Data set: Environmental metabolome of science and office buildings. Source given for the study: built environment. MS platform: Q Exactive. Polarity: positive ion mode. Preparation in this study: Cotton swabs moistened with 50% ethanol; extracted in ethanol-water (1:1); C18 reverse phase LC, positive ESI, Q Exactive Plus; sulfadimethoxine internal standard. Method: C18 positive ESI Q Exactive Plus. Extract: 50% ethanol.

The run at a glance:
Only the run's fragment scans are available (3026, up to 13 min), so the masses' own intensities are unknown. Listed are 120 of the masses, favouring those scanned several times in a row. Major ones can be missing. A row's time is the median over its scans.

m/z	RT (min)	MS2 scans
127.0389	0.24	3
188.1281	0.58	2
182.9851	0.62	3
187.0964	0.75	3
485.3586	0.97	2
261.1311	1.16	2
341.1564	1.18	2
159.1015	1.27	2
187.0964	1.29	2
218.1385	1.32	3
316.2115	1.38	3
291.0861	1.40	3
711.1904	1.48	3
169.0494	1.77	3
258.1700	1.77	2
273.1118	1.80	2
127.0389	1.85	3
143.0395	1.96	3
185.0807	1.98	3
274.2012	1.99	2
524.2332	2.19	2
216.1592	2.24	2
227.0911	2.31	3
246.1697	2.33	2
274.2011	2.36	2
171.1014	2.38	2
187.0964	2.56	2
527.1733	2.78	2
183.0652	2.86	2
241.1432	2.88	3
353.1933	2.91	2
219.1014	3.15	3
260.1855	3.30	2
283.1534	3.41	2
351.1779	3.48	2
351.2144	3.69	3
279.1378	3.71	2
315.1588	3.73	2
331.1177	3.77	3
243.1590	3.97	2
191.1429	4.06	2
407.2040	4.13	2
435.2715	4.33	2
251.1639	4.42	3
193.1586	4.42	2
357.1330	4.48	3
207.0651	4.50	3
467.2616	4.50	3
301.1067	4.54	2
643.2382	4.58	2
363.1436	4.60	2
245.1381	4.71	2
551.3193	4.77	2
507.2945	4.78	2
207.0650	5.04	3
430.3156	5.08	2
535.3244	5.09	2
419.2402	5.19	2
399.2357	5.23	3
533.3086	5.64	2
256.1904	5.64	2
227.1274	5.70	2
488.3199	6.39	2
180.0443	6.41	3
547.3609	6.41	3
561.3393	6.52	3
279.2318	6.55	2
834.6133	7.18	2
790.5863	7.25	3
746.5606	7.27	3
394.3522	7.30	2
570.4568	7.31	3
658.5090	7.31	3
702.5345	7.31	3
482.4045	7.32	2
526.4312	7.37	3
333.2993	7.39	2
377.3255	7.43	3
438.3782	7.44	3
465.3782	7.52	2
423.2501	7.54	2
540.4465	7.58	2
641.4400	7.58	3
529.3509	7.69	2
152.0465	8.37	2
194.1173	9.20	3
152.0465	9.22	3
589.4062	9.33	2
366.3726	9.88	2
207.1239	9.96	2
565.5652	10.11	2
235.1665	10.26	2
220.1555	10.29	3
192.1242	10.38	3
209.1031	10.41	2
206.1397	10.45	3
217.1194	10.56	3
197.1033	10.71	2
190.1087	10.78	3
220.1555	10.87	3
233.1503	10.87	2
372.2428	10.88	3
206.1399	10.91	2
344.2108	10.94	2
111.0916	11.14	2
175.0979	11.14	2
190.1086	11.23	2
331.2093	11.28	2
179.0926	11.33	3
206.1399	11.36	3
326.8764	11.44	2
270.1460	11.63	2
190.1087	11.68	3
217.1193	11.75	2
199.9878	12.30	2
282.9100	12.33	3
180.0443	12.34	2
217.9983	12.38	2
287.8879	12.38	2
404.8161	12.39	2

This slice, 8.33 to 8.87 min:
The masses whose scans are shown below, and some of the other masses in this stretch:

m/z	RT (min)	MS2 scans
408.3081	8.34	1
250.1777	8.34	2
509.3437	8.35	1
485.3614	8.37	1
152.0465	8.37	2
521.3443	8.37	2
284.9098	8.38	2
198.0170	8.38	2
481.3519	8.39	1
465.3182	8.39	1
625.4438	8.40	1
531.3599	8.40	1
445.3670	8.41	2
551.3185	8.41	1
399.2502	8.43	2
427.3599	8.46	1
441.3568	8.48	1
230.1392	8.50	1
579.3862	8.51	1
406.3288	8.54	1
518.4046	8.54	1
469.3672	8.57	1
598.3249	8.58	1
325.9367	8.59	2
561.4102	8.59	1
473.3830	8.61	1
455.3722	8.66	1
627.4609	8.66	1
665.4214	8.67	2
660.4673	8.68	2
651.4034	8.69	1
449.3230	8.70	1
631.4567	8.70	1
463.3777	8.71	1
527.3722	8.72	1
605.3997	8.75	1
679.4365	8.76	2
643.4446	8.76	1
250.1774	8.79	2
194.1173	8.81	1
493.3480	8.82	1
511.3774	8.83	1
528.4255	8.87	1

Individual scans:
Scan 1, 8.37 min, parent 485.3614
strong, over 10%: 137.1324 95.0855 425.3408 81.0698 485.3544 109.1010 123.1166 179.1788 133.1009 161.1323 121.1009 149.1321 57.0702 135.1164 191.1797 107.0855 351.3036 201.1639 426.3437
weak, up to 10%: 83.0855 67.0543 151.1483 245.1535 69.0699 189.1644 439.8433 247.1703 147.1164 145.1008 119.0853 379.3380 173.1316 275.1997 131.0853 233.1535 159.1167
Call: Level 3: related to the [M+H-H2O]+ ion of methyl betulonate, C=C(C)C1CCC2(C(=O)OC)CCC3(C)C(CCC4C5(C)CCC(=O)C(C)(C)C5CCC43C)C12, with +H2O2 (+34.0055 Da). Ion formula C31H49O4+. The formula is firmer than the structure.

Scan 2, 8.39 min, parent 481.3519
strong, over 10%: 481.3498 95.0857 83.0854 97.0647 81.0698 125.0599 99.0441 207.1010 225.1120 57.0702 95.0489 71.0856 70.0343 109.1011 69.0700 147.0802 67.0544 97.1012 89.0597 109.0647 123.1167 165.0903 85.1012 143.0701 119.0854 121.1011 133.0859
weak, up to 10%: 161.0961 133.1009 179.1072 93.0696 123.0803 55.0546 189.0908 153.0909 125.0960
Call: Tentative composition C28H49O6+. A better scan would help confirm this.

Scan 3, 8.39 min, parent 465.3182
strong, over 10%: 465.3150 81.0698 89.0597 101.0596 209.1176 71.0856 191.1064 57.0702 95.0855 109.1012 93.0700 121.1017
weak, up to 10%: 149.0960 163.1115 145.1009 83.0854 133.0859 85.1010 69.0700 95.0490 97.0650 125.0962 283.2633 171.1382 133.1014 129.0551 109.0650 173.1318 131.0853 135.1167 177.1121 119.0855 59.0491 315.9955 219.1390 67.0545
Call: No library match. Formula candidates: C25H46NaO6+, score 0.09. By mass alone: 101.0596 C5H9O2+, 89.0597 C4H9O2+, 81.0698 C6H9+, 71.0856 C5H11+, 57.0702 C4H9+. Often a marker: 89.0597 (polyethylene glycol unit); isomers are possible.

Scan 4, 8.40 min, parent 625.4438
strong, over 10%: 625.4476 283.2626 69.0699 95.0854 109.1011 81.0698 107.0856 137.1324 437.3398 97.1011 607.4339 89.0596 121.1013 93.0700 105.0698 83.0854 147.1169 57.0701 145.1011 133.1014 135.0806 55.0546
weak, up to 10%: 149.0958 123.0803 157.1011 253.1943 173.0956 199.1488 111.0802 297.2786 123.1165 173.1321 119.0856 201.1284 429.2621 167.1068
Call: Tentative composition C39H61O6+.

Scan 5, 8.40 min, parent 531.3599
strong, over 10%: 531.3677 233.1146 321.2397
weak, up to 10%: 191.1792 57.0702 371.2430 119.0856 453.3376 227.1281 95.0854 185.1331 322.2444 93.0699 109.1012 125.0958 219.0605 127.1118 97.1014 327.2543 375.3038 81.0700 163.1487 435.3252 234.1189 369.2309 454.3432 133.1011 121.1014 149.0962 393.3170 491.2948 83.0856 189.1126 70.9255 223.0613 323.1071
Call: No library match. No formula scored well. By mass alone: 119.0856 C9H11+, 109.1012 C8H13+, 95.0854 C7H11+, 93.0699 C7H9+, 57.0702 C4H9+.

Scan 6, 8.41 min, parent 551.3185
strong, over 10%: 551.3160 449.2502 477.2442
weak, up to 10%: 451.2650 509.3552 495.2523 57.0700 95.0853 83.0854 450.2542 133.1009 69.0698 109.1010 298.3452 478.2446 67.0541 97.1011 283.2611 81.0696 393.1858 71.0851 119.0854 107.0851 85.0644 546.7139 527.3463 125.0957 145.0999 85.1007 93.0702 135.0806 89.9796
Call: Tentative composition C28H48NaO9+.

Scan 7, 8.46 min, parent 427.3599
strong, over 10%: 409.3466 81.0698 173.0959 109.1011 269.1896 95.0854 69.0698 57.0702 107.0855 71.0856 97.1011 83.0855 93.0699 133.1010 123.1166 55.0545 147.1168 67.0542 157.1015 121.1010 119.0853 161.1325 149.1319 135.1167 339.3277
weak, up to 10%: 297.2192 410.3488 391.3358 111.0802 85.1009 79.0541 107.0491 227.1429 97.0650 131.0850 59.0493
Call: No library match. No formula scored well. By mass alone: 109.1011 C8H13+, 95.0854 C7H11+, 81.0698 C6H9+, 69.0698 C5H9+, 57.0702 C4H9+.

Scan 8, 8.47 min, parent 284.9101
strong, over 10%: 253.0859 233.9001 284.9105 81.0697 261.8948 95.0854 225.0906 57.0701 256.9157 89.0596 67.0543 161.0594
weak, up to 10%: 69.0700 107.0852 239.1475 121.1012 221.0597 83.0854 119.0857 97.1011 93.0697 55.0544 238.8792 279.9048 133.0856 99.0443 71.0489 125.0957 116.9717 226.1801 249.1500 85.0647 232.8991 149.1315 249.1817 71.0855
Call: Likely inorganic or metal-containing ion. A better scan would help confirm this.

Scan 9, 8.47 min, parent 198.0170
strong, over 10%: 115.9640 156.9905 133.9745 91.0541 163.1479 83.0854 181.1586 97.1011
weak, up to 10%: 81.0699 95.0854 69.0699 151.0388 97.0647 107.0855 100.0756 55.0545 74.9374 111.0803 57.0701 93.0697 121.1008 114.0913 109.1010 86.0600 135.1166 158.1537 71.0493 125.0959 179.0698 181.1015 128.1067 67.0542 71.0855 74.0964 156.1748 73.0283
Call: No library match. No formula scored well.

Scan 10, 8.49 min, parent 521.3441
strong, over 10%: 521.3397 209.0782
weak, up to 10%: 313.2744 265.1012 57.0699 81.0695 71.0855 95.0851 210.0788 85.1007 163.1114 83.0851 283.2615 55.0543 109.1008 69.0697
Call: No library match. No formula scored well. By mass alone: 81.0695 C6H9+, 57.0699 C4H9+.

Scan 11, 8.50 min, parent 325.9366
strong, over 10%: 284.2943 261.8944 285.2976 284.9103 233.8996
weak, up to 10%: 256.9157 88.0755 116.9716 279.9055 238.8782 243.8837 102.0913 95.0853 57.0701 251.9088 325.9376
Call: Likely inorganic or metal-containing ion.

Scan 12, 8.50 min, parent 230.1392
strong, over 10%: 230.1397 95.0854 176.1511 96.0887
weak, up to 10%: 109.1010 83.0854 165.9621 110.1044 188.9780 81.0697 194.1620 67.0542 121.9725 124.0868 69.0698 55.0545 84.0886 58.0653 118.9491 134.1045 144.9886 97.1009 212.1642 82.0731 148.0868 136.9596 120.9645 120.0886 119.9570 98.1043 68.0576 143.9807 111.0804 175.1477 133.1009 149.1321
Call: Tentative composition C12H16N5+. This spectrum alone may not be enough to confirm it.

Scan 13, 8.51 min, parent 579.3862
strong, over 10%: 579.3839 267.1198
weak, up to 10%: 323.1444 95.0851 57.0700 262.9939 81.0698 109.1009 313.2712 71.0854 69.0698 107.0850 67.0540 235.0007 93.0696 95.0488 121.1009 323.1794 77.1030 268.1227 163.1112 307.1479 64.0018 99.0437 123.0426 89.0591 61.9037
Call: Tentative composition C31H56NaO8+.

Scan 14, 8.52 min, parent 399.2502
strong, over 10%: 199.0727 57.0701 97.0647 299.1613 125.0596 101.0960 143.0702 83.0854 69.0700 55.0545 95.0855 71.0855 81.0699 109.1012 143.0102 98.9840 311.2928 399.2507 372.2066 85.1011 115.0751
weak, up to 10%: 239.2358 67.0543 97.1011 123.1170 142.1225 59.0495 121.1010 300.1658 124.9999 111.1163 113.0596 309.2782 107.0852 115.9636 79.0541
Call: Tentatively Tri(butoxyethyl)phosphate, CCCCOCCOP(=O)(OCCOCCCC)OCCOCCCC (C18H39O7P, [M+H]+). A better scan would help confirm this.
Chance of each structure for C18H39O7P [M+H]+: Tri(butoxyethyl)phosphate, CCCCOCCOP(=O)(OCCOCCCC)OCCOCCCC: 0.62; tris[2-(2-methylpropoxy)ethyl] phosphate, CC(C)COCCOP(=O)(OCCOCC(C)C)OCCOCC(C)C: 0.03; tris(2-butan-2-yloxyethyl) phosphate, CCC(C)OCCOP(=O)(OCCOC(C)CC)OCCOC(C)CC: 0.03; something else: 0.32

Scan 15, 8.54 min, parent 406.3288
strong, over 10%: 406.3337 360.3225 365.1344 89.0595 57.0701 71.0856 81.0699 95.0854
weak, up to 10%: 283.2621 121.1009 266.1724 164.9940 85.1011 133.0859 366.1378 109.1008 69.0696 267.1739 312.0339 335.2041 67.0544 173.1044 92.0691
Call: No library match. No formula scored well. Precursor loses CH2O2 to 360.3225. By mass alone: 95.0854 C7H11+, 89.0595 C4H9O2+, 81.0699 C6H9+, 71.0856 C5H11+, 57.0701 C4H9+. Often a marker: 89.0595 (polyethylene glycol unit); isomers are possible.

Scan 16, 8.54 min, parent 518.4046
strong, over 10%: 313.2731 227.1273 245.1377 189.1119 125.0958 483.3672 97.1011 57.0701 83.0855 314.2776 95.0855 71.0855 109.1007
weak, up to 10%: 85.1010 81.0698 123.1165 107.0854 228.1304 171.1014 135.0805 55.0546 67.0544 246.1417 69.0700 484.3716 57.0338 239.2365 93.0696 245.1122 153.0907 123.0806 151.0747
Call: Tentative composition C28H56NO7+.

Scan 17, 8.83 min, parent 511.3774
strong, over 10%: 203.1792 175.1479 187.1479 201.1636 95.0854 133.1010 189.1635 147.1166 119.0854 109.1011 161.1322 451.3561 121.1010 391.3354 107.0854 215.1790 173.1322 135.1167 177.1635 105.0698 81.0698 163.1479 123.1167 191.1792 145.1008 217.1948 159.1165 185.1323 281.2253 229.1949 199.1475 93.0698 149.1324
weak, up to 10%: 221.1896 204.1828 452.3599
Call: Composition C33H51O4+; not identified further. Class: Prenol lipids.

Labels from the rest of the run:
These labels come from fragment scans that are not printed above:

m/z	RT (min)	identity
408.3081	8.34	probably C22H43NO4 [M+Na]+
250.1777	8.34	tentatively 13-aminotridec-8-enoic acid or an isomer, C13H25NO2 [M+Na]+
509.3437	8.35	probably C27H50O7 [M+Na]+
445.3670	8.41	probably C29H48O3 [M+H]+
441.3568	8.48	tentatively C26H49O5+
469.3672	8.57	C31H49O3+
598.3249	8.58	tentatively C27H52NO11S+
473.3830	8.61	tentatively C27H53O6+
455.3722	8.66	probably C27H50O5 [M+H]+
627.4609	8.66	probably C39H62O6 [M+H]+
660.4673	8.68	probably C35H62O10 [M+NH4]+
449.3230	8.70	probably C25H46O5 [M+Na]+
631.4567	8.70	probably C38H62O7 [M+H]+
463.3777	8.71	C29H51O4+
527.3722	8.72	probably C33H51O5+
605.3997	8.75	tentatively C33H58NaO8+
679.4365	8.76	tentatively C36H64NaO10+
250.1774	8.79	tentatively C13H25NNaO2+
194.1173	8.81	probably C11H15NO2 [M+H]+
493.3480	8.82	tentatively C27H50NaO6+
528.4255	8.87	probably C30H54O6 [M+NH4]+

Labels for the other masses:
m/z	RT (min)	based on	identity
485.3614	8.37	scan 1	C31H49O4+
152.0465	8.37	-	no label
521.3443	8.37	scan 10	no label
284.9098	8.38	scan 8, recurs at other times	probably an inorganic or metal-containing ion (perhaps background, or a peak's tail)
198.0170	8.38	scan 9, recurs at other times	no label (perhaps background, or a peak's tail)
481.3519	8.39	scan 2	tentatively C28H49O6+
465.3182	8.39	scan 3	no label
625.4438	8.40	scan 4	tentatively C39H61O6+
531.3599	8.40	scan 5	no label
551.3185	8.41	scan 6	tentatively C28H48NaO9+
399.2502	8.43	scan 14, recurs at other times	tentatively Tri(butoxyethyl)phosphate, C18H39O7P [M+H]+, usually a lab contaminant (perhaps background, or a peak's tail)
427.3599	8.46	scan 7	no label
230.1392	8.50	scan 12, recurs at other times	tentatively C12H16N5+ (perhaps background, or a peak's tail)
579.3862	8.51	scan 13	tentatively C31H56NaO8+
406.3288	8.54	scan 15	no label
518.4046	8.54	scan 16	tentatively C28H56NO7+
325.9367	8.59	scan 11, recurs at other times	probably an inorganic or metal-containing ion (perhaps background, or a peak's tail)
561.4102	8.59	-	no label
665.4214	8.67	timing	probably [M+Na]+ of the molecule that gives 660.4673 (C35H62O10)
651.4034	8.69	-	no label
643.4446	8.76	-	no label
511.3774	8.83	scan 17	C33H51O4+

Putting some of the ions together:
- At 8.68 min, 2 masses probably come from one molecule, C35H62O10: 660.4673 [M+NH4]+ and 665.4214 [M+Na]+.